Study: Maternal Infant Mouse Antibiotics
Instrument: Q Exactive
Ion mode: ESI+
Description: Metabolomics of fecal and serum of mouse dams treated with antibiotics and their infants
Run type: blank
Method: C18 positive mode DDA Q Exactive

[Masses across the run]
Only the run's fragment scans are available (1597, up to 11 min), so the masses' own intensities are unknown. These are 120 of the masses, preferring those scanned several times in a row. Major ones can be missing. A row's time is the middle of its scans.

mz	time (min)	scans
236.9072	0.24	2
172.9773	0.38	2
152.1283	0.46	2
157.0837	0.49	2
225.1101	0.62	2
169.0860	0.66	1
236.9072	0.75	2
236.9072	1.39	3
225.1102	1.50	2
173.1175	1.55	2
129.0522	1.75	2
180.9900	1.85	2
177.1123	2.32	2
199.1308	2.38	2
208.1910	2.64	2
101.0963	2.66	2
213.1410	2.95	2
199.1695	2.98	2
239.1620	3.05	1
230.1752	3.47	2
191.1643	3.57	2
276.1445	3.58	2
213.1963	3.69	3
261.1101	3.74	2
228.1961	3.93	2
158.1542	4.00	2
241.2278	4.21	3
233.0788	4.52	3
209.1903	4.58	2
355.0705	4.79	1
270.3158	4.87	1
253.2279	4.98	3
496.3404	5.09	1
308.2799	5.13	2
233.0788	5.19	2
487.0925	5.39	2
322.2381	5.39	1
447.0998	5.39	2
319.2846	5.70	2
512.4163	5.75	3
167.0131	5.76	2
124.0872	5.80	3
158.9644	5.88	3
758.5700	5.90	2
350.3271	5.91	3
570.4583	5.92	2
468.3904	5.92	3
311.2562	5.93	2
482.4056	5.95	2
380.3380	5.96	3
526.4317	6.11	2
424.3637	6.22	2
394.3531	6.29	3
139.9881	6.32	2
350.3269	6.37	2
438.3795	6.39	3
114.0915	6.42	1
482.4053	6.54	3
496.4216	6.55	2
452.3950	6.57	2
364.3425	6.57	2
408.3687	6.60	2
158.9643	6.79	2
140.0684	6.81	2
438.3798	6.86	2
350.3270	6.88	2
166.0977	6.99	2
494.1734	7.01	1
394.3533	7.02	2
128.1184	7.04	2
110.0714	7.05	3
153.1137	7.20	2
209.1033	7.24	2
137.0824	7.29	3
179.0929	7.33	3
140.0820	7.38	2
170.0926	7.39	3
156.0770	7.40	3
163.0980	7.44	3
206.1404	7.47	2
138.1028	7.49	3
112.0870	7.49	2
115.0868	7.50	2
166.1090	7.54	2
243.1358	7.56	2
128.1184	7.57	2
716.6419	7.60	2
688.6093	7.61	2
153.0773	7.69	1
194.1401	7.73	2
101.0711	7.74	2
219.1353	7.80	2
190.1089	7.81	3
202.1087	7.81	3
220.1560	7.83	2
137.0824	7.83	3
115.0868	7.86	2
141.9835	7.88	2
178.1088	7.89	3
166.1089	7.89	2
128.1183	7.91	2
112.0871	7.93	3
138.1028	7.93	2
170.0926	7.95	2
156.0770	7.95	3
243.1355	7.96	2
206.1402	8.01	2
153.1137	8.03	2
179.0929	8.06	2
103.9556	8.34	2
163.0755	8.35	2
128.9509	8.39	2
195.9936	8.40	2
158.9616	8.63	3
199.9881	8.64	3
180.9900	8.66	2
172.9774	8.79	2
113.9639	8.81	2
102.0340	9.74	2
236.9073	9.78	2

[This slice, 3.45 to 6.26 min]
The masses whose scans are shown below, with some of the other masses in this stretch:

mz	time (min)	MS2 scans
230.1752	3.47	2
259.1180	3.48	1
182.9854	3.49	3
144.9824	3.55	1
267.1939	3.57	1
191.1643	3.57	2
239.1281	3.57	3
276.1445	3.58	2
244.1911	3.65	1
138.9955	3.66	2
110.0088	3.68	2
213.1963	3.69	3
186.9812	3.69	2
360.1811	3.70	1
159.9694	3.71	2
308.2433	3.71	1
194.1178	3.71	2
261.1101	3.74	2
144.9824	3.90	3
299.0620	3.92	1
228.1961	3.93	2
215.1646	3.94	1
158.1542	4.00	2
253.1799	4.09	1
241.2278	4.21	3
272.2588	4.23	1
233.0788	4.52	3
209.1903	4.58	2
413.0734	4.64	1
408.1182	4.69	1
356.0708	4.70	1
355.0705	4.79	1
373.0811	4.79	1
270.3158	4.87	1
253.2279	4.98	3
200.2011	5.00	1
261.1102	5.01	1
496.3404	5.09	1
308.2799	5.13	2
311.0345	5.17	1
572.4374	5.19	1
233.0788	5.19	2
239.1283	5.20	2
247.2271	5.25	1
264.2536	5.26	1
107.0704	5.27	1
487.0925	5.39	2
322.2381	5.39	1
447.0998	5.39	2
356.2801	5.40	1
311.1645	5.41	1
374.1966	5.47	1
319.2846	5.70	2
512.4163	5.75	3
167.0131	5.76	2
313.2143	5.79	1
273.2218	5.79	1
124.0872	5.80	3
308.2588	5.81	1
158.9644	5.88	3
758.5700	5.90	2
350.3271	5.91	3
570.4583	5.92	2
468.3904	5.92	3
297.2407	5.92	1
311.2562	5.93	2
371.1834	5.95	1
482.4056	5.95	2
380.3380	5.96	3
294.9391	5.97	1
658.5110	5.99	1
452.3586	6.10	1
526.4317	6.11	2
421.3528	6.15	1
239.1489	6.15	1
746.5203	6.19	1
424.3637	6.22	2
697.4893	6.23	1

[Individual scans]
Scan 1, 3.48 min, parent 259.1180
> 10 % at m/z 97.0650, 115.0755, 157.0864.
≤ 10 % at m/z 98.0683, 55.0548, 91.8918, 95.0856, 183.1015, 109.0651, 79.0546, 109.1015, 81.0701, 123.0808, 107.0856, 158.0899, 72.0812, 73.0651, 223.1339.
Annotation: Ion C12H19O6+, likely [M+H]+ of C12H18O6; structure open.
Assigned peaks: 55.0548 C4H7+; 73.0651 C4H9O+; 79.0546 C6H7+; 81.0701 C6H9+; 95.0856 C7H11+; 97.0650 C6H9O+; 107.0856 C8H11+; 109.0651 C7H9O+; 109.1015 C8H13+; 115.0755 C6H11O2+; 123.0808 C8H11O+; 157.0864 C8H13O3+; 183.1015 C10H15O3+ loss of C2H4O3
Candidates for C12H18O6 [M+H]+, with the chance of each: 15% 4-(3-oxobutanoyloxy)butyl 3-oxobutanoate, CC(=O)CC(=O)OCCCCOC(=O)CC(C)=O; 85% not listed

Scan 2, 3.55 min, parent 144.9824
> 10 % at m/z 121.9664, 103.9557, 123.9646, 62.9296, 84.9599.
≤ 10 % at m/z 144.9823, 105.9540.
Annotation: Reads as inorganic or metal-containing ion.

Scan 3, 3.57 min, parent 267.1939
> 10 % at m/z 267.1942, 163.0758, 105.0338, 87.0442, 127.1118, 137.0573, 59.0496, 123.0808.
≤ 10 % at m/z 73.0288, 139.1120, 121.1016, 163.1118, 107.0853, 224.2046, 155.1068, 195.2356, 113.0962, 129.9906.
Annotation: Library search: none. No formula scored well. By mass alone: 163.1118 C11H15O+, 155.1068 C9H15O2+, 139.1120 C9H15O+, 127.1118 C8H15O+, 123.0808 C8H11O+, 121.1016 C9H13+, 113.0962 C7H13O+, 107.0853 C8H11+, 87.0442 C4H7O2+, 73.0288 C3H5O2+, 59.0496 C3H7O+.

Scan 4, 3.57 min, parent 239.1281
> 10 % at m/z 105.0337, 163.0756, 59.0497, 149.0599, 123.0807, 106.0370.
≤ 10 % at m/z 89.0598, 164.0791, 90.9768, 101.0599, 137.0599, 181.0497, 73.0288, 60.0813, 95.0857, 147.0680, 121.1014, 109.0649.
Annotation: Tentative composition C13H19O4+.
Assigned peaks: 59.0497 C3H7O+; 73.0288 C3H5O2+; 89.0598 C4H9O2+; 95.0857 C7H11+; 101.0599 C5H9O2+; 105.0337 C7H5O+; 109.0649 C7H9O+; 121.1014 C9H13+; 123.0807 C8H11O+; 137.0599 C8H9O2+; 149.0599 C9H9O2+ loss of C4H10O2; 163.0756 C10H11O2+ loss of C3H8O2; 181.0497 C9H9O4+ loss of C4H10

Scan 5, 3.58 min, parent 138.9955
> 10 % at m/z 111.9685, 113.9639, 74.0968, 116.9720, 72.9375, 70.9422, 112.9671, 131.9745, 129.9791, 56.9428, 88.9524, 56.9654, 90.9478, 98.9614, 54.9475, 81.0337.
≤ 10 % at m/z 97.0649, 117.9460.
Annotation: Reads as inorganic or metal-containing ion.

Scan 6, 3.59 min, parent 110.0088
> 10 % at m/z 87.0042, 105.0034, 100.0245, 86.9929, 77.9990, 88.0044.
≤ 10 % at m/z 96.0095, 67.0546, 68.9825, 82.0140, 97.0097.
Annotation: Likely magnesium adduct ion: MgC3H4NO2+.

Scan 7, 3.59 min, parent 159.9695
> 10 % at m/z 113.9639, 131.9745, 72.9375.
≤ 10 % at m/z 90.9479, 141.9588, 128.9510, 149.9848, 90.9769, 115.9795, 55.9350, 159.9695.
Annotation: Reads as inorganic or metal-containing ion.

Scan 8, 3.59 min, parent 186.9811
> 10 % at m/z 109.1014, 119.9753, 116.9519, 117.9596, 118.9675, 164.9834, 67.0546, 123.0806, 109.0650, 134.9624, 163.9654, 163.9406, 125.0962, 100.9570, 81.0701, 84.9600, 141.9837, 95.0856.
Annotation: Reads as inorganic or metal-containing ion. A better scan would help confirm this.

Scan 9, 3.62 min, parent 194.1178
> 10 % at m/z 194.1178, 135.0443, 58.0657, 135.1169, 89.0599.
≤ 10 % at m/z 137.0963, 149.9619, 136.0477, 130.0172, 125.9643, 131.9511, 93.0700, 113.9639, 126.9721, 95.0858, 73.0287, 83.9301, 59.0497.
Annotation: Tentative composition C11H16NO2+.
Assigned peaks: 58.0657 C3H8N+; 59.0497 C3H7O+; 73.0287 C3H5O2+; 93.0700 C7H9+; 95.0858 C7H11+ loss of C4H5NO2; 135.0443 C8H7O2+ loss of C3H9N; 135.1169 C10H15+ loss of CHNO2; 137.0963 C9H13O+ loss of C2H3NO; 194.1178 C11H16NO2+ (precursor)
Candidates for C11H16NO2 [M]+, with the chance of each: 36% (3-carboxyphenyl)methyl-trimethylazanium, C[N+](C)(C)Cc1cccc(C(=O)O)c1; 5% (4-carboxyphenyl)methyl-trimethylazanium, C[N+](C)(C)Cc1ccc(C(=O)O)cc1; 59% not listed

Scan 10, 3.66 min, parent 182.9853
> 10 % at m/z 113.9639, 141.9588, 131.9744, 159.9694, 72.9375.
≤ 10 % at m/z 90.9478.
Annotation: Reads as inorganic or metal-containing ion.

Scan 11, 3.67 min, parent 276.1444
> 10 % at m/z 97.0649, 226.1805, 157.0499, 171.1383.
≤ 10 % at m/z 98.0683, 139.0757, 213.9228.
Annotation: Ion C12H22NO6+, likely [M+NH4]+ of C12H18O6; structure open. Likely class: Carboxylic acids and derivatives.
Assigned peaks: 97.0649 C6H9O+; 139.0757 C8H11O2+; 157.0499 C7H9O4+; 171.1383 C10H19O2+

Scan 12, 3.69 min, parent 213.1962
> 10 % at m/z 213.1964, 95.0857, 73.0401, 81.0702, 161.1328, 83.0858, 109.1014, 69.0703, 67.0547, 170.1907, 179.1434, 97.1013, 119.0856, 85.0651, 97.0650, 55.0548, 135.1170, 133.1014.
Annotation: Ion C12H25N2O+, likely [M+H]+ of C12H24N2O; structure open.
Assigned peaks: 55.0548 C4H7+; 67.0547 C5H7+; 69.0703 C5H9+; 73.0401 C2H5N2O+; 81.0702 C6H9+; 83.0858 C6H11+; 85.0651 C5H9O+; 95.0857 C7H11+; 97.0650 C6H9O+; 97.1013 C7H13+; 109.1014 C8H13+; 135.1170 C10H15+; 170.1907 C11H24N+ loss of HNCO; 213.1964 C12H25N2O+ (precursor)
Candidates for C12H24N2O [M+H]+, with the chance of each: 20% C=CCCCCCCCCCNC(N)=O (in silico); 80% not listed

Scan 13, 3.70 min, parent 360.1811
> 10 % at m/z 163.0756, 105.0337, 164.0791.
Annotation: [M+NH4]+ of C20H22O5; best candidate, uncertain: Di(propylene glycol) dibenzoate, CC(COCC(C)OC(=O)c1ccccc1)OC(=O)c1ccccc1. Likely class: Benzene and substituted derivatives.
Assigned peaks: 105.0337 C7H5O+; 163.0756 C10H11O2+
Candidates for C20H22O5 [M+NH4]+, with the chance of each: 63% Di(propylene glycol) dibenzoate, CC(COCC(C)OC(=O)c1ccccc1)OC(=O)c1ccccc1; 14% 2-(2-benzoyloxypropoxy)propyl benzoate, CC(COC(=O)c1ccccc1)OCC(C)OC(=O)c1ccccc1; 6% 2-(1-benzoyloxypropan-2-yloxy)propyl benzoate, CC(COC(=O)c1ccccc1)OC(C)COC(=O)c1ccccc1; 4% 3-(3-benzoyloxypropoxy)propyl benzoate, O=C(OCCCOCCCOC(=O)c1ccccc1)c1ccccc1; 13% not listed

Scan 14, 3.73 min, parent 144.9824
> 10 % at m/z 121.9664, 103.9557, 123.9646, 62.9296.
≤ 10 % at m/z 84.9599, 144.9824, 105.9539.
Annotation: Reads as inorganic or metal-containing ion.

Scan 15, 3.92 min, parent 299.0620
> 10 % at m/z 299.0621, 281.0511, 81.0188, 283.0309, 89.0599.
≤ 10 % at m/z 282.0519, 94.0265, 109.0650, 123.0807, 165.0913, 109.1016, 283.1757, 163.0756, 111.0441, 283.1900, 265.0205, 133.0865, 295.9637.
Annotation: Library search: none. No formula scored well. Precursor loses H2O to 281.0511. By mass alone: 111.0441 C6H7O2+, 89.0599 C4H9O2+. Commonly read as 89.0599 (polyethylene glycol unit), though other structures fit.

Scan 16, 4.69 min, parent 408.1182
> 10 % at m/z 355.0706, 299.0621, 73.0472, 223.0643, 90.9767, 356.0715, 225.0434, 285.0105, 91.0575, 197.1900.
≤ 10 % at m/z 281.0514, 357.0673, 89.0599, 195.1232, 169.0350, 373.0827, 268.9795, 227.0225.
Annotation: Reads as siloxane background ion.

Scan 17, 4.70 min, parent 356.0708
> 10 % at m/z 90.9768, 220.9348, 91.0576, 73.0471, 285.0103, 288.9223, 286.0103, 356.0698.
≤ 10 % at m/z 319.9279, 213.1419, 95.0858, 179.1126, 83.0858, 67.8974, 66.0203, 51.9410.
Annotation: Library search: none. No formula scored well. By mass alone: 95.0858 C7H11+, 83.0858 C6H11+.

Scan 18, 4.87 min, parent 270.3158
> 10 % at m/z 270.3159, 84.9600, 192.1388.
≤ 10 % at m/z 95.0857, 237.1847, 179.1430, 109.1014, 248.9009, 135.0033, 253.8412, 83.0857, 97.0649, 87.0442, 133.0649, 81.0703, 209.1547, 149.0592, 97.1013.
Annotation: Tentative composition C18H40N+. May be an in-source fragment.

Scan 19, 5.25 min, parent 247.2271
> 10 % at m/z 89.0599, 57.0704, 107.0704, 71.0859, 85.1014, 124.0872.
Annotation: [M+H]+ of C14H30O3; a weak lead is 2-(2-decoxyethoxy)ethanol, CCCCCCCCCCOCCOCCO or something close to it. Likely class: Organooxygen compounds.
Assigned peaks: 57.0704 C4H9+; 71.0859 C5H11+; 85.1014 C6H13+; 107.0704 C4H11O3+

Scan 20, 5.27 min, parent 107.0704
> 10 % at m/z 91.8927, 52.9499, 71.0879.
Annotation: Tentative composition C4H11O3+. Some main peaks are unassigned, so the spectrum may be mixed.

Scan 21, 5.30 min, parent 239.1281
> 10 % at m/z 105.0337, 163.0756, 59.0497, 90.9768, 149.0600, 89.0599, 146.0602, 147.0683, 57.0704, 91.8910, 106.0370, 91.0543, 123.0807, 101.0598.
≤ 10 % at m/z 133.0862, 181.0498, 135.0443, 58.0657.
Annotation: Ion C13H19O4+, likely [M+H]+ of C13H18O4; structure open.
Assigned peaks: 57.0704 C4H9+; 59.0497 C3H7O+; 89.0599 C4H9O2+; 91.0543 C7H7+; 101.0598 C5H9O2+; 105.0337 C7H5O+; 123.0807 C8H11O+; 133.0862 C6H13O3+; 135.0443 C8H7O2+; 149.0600 C9H9O2+ loss of C4H10O2; 163.0756 C10H11O2+ loss of C3H8O2; 181.0498 C9H9O4+ loss of C4H10

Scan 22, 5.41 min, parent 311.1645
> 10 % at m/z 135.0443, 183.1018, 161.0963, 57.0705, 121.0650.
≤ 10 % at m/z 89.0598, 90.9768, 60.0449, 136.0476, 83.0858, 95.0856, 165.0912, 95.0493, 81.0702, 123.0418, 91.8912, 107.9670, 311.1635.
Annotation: [M+H]+ of C20H22O3, probably Avobenzone, COc1ccc(C(=O)CC(=O)c2ccc(C(C)(C)C)cc2)cc1.
Assigned peaks: 57.0705 C4H9+ from *C(C)(C)C; 81.0702 C6H9+; 83.0858 C6H11+; 95.0493 C6H7O+; 95.0856 C7H11+; 121.0650 C8H9O+; 135.0443 C8H7O2+ methylenedioxybenzyl or methoxybenzoyl; 161.0963 C11H13O+ from *C(=O)c1ccc(C(C)(C)C)cc1; 165.0912 C10H13O2+; 183.1018 C10H15O3+; 311.1635 C20H23O3+ (precursor)
Candidates for C20H22O3 [M+H]+, with the chance of each: 77% Avobenzone, COc1ccc(C(=O)CC(=O)c2ccc(C(C)(C)C)cc2)cc1; 4% 1,3-bis(4-methoxyphenyl)hexa-1,3-dien-1-ol, CCC=C(C=C(O)c1ccc(OC)cc1)c1ccc(OC)cc1; 19% not listed

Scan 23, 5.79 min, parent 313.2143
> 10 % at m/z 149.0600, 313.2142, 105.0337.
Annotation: Composition C19H30NaO2+; not identified further. This ion alone may not settle the call.
Assigned peaks: 105.0337 C7H5O+; 149.0600 C9H9O2+; 313.2142 C19H30NaO2+ (precursor)

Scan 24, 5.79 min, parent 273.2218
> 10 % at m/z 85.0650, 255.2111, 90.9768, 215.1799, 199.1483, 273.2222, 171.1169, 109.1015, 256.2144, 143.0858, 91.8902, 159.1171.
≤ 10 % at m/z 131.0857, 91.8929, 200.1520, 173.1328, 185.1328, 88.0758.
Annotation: Composition C19H29O+; not identified further.
Assigned peaks: 85.0650 C5H9O+; 109.1015 C8H13+; 131.0857 C10H11+; 143.0858 C11H11+; 159.1171 C12H15+; 171.1169 C13H15+; 173.1328 C13H17+; 185.1328 C14H17+ loss of C5H12O; 199.1483 C15H19+ loss of C4H10O; 215.1799 C16H23+ loss of C3H6O; 255.2111 C19H27+ loss of H2O; 273.2222 C19H29O+ (precursor)

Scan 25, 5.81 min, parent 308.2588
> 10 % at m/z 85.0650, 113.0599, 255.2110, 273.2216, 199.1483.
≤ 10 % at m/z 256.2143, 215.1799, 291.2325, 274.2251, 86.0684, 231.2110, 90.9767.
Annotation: Ion C19H34NO2+, likely [M+NH4]+ of C19H30O2; structure open.
Assigned peaks: 85.0650 C5H9O+; 113.0599 C6H9O2+; 215.1799 C16H23+; 231.2110 C17H27+ loss of C2H7NO2; 255.2110 C19H27+ loss of 2 H2O + NH3; 273.2216 C19H29O+ loss of H2O + NH3; 291.2325 C19H31O2+ loss of NH3
Candidates for C19H30O2 [M+NH4]+, with the chance of each: 11% Androsterone, CC12CCC3C(CCC4CC(O)CCC43C)C1CCC2=O; 11% 3-Hydroxyandrostan-16-one, CC12CCC3C(CCC4CC(O)CCC43C)C1CC(=O)C2; 78% not listed

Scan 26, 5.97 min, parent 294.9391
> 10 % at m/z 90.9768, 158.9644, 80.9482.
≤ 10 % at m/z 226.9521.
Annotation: Reads as salt cluster ion.

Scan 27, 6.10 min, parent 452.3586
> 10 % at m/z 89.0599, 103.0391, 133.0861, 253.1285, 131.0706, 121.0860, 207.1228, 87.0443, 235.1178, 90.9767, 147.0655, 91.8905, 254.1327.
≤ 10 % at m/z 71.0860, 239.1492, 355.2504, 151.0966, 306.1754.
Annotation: Ion C23H50NO7+, likely [M+NH4]+ of C23H46O7; structure open. Likely class: Carboxylic acids and derivatives.
Assigned peaks: 71.0860 C5H11+; 87.0443 C4H7O2+; 89.0599 C4H9O2+; 103.0391 C4H7O3+; 121.0860 C5H13O3+; 131.0706 C6H11O3+; 133.0861 C6H13O3+; 147.0655 C6H11O4+; 151.0966 C6H15O4+; 207.1228 C9H19O5+; 235.1178 C10H19O6+; 239.1492 C10H23O6+; 253.1285 C10H21O7+

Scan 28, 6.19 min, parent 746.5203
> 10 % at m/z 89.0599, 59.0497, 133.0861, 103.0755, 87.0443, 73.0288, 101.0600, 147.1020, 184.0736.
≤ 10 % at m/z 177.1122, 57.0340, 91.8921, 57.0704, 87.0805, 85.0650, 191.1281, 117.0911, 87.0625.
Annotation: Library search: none. Formula candidates: C43H72NO9+, score 0.60. Top candidate: [M+H]+ of C43H71NO9. Assuming C43H72NO9+: peaks explained: 191.1281 C9H19O4+, 147.1020 C7H15O3+, 117.0911 C6H13O2+, 103.0755 C5H11O2+, 101.0600 C5H9O2+, 87.0805 C5H11O+, 87.0443 C4H7O2+, 85.0650 C5H9O+, 73.0288 C3H5O2+, 59.0497 C3H7O+, 57.0704 C4H9+, 57.0340 C3H5O+.

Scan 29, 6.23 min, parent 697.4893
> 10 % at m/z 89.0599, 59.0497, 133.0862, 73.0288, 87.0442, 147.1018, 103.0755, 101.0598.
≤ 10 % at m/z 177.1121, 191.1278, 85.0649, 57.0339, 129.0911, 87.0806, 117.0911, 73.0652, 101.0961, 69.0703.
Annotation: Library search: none. Formula candidates: C39H69O10+, score 0.82. Top candidate: [M+H]+ of C39H68O10. Assuming C39H69O10+: fragment formulas: 191.1278 C9H19O4+, 147.1018 C7H15O3+, 129.0911 C7H13O2+, 117.0911 C6H13O2+, 103.0755 C5H11O2+, 101.0961 C6H13O+, 101.0598 C5H9O2+, 87.0806 C5H11O+, 87.0442 C4H7O2+, 85.0649 C5H9O+, 73.0652 C4H9O+, 73.0288 C3H5O2+, 69.0703 C5H9+, 59.0497 C3H7O+, 57.0339 C3H5O+.

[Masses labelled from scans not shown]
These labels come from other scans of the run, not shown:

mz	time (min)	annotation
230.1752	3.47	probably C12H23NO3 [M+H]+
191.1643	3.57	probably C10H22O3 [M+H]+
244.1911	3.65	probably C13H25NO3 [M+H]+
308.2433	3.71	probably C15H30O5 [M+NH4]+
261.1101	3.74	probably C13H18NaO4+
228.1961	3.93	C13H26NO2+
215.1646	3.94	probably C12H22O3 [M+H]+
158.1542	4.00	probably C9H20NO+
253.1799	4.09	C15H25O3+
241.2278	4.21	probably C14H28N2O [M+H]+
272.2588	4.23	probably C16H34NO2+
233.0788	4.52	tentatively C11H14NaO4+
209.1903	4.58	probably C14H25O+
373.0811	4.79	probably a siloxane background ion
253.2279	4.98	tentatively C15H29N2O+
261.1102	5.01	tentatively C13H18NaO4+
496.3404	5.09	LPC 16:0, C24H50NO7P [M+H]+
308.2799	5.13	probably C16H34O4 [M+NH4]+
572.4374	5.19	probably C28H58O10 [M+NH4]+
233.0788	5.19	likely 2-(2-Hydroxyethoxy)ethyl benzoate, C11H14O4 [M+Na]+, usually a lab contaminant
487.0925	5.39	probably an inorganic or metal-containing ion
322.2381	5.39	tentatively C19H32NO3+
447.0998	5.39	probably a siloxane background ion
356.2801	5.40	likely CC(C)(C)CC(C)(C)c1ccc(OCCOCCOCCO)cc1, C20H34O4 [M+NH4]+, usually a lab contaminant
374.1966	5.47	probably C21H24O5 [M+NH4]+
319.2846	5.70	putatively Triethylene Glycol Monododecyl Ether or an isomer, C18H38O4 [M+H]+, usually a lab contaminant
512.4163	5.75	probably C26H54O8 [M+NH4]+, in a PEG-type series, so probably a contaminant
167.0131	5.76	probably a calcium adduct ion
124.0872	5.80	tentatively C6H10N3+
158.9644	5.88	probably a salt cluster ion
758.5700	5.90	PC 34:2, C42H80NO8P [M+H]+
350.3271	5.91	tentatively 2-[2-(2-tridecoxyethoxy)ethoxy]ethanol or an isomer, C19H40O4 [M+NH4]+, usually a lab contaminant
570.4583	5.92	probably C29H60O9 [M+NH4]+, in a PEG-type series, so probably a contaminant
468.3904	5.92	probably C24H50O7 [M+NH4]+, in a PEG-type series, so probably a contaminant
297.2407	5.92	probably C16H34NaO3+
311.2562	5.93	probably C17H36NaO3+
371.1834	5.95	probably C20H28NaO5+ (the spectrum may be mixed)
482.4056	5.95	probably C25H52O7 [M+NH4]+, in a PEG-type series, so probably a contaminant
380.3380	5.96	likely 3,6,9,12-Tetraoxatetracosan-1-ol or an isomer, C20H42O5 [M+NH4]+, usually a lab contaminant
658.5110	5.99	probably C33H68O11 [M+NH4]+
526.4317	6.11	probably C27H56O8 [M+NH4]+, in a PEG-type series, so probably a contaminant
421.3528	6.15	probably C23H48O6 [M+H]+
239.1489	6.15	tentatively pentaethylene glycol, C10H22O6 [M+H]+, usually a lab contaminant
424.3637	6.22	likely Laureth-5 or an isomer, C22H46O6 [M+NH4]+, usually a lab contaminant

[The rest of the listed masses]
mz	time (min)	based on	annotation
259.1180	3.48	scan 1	probably C12H18O6 [M+H]+
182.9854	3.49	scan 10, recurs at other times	probably an inorganic or metal-containing ion (perhaps background, or a peak's tail)
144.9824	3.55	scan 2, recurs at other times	probably an inorganic or metal-containing ion (perhaps background, or a peak's tail)
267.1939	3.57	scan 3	no label
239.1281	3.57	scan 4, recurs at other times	tentatively C13H19O4+ (perhaps background, or a peak's tail)
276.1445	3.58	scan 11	probably C12H18O6 [M+NH4]+
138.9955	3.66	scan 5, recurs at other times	probably an inorganic or metal-containing ion (perhaps background, or a peak's tail)
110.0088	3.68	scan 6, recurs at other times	probably a magnesium adduct ion (perhaps background, or a peak's tail)
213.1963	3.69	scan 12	probably C12H24N2O [M+H]+
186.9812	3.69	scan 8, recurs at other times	probably an inorganic or metal-containing ion (perhaps background, or a peak's tail)
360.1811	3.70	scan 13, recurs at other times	tentatively Di(propylene glycol) dibenzoate, C20H22O5 [M+NH4]+, usually a lab contaminant (perhaps background, or a peak's tail)
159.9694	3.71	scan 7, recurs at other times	probably an inorganic or metal-containing ion (perhaps background, or a peak's tail)
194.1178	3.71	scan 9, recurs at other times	tentatively C11H16NO2+ (perhaps background, or a peak's tail)
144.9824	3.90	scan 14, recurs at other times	probably an inorganic or metal-containing ion (perhaps background, or a peak's tail)
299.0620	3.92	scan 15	no label
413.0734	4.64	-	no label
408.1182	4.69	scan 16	probably a siloxane background ion
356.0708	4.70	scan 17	no label
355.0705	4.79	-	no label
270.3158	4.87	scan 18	tentatively C18H40N+
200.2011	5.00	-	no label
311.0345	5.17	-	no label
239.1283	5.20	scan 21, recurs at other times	probably C13H18O4 [M+H]+ (perhaps background, or a peak's tail)
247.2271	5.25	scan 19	tentatively 2-(2-decoxyethoxy)ethanol or an isomer, C14H30O3 [M+H]+, usually a lab contaminant
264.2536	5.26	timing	probably [M+NH4]+ of the molecule that gives 247.2271 (tentatively 2-(2-decoxyethoxy)ethanol or an isomer), usually a lab contaminant
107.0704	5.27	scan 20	tentatively C4H11O3+ (the spectrum may be mixed)
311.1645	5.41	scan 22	likely Avobenzone, C20H22O3 [M+H]+
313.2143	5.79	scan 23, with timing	probably [M+Na]+ of the molecule that gives 308.2588 (C19H30O2)
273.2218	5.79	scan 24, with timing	probably [M+H-H2O]+ of the molecule that gives 308.2588 (C19H30O2)
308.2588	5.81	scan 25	probably C19H30O2 [M+NH4]+
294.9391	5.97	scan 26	probably a salt cluster ion
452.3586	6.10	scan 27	probably C23H46O7 [M+NH4]+
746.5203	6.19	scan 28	no label
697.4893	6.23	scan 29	no label

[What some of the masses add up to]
- At 5.25 min, 2 masses probably come from one molecule, tentatively 2-(2-decoxyethoxy)ethanol or an isomer (C14H30O3), usually a lab contaminant: 247.2271 [M+H]+ and 264.2536 [M+NH4]+.
- At 5.81 min, 3 masses probably come from one molecule, C19H30O2: 308.2588 [M+NH4]+, 313.2143 [M+Na]+ and 273.2218 [M+H-H2O]+.